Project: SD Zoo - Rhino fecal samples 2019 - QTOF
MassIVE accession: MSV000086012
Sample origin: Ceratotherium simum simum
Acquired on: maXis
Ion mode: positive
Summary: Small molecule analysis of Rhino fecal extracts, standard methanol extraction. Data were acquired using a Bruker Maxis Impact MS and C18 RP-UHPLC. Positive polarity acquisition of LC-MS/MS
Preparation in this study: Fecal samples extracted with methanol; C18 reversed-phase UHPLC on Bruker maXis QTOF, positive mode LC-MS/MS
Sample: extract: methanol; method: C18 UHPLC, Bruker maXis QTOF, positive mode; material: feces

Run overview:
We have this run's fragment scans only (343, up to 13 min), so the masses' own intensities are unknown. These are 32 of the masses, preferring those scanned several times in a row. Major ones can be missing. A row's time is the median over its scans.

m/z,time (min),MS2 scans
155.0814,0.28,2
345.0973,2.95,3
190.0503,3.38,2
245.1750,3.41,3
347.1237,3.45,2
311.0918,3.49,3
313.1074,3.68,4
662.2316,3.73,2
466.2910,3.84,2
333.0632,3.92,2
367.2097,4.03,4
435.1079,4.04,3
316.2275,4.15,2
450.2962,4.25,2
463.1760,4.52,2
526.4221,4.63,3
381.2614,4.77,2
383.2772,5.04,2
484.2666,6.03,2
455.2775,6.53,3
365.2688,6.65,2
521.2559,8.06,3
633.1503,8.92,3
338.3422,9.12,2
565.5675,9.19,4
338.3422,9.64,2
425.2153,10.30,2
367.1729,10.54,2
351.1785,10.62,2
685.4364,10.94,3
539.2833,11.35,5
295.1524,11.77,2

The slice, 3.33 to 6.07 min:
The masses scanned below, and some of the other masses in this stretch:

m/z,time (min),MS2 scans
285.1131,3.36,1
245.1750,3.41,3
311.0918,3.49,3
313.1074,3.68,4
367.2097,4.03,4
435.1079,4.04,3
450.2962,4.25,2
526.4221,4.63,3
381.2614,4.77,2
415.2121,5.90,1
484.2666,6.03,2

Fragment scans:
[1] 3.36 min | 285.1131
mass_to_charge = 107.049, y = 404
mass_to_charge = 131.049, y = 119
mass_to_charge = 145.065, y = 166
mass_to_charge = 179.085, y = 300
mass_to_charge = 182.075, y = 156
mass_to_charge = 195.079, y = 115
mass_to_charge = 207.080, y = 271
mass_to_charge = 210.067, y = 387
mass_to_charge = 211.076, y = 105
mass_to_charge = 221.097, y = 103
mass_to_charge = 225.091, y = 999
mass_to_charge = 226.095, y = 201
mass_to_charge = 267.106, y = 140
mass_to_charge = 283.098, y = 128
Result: C17H17O4+; most likely C17H16O4 as [M+H]+. No structure assigned.
Peak formulas, by exact mass:
  m/z 107.049 C7H7O+
  m/z 131.049 C9H7O+
  m/z 145.065 C10H9O+
  m/z 179.085 C14H11+
  m/z 207.080 C15H11O+ (loss of C2H6O3)
  m/z 210.067 C14H10O2+•
  m/z 211.076 C14H11O2+ (loss of C3H6O2)
  m/z 221.097 C16H13O+ (loss of CH2O2 + H2O)
  m/z 225.091 C15H13O2+ (loss of C2H4O2)

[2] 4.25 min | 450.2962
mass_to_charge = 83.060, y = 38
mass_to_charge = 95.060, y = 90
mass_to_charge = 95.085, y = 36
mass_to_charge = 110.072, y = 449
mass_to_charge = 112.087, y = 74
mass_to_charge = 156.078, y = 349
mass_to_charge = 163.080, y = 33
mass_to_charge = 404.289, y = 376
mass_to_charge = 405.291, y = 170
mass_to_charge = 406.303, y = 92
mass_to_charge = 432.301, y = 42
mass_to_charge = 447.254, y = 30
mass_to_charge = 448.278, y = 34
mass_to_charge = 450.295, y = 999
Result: C24H40N3O5+; most likely C24H39N3O5 as [M+H]+. No structure assigned. Likely class: Carboxylic acids and derivatives.
Peak formulas, by exact mass:
  m/z 83.060 C4H7N2+
  m/z 95.060 C5H7N2+
  m/z 95.085 C7H11+
  m/z 110.072 C5H8N3+
  m/z 112.087 C5H10N3+
  m/z 156.078 C6H10N3O2+
  m/z 404.289 C23H38N3O3+ (loss of CH2O2)
  m/z 450.295 C24H40N3O5+ (precursor)

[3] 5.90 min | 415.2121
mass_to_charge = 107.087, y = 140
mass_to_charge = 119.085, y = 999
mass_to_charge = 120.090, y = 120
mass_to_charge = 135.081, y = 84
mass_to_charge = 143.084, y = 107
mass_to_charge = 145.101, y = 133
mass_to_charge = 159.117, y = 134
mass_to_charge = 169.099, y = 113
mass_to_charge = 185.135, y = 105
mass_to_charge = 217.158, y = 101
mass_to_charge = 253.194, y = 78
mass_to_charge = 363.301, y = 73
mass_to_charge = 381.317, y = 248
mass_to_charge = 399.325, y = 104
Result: The ion is C24H31O6+.
Peak formulas, by exact mass:
  m/z 119.085 C9H11+
  m/z 135.081 C9H11O+
  m/z 145.101 C11H13+
  m/z 159.117 C12H15+

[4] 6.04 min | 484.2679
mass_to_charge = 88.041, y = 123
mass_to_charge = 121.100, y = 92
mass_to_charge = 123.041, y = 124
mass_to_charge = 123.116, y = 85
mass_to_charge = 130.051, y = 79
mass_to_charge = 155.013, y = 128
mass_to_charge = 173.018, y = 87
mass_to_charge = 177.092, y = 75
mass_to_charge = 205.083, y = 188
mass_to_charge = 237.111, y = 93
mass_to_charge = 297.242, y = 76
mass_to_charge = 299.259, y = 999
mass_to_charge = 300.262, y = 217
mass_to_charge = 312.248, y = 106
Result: The ion is C21H43NO9P+. Likely class: Glycerophospholipids.
Peak formulas, by exact mass:
  m/z 123.116 C9H15+
  m/z 130.051 C5H8NO3+
  m/z 177.092 C11H13O2+
  m/z 297.242 C18H33O3+
  m/z 299.259 C18H35O3+

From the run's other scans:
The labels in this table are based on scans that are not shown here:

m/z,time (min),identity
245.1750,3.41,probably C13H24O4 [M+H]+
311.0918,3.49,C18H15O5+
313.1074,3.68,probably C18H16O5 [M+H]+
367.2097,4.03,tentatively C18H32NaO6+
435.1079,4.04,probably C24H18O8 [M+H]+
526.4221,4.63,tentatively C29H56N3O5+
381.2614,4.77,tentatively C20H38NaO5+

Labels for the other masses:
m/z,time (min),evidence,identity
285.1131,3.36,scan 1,probably C17H16O4 [M+H]+
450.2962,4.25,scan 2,probably C24H39N3O5 [M+H]+
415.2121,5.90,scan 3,C24H31O6+
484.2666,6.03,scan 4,C21H43NO9P+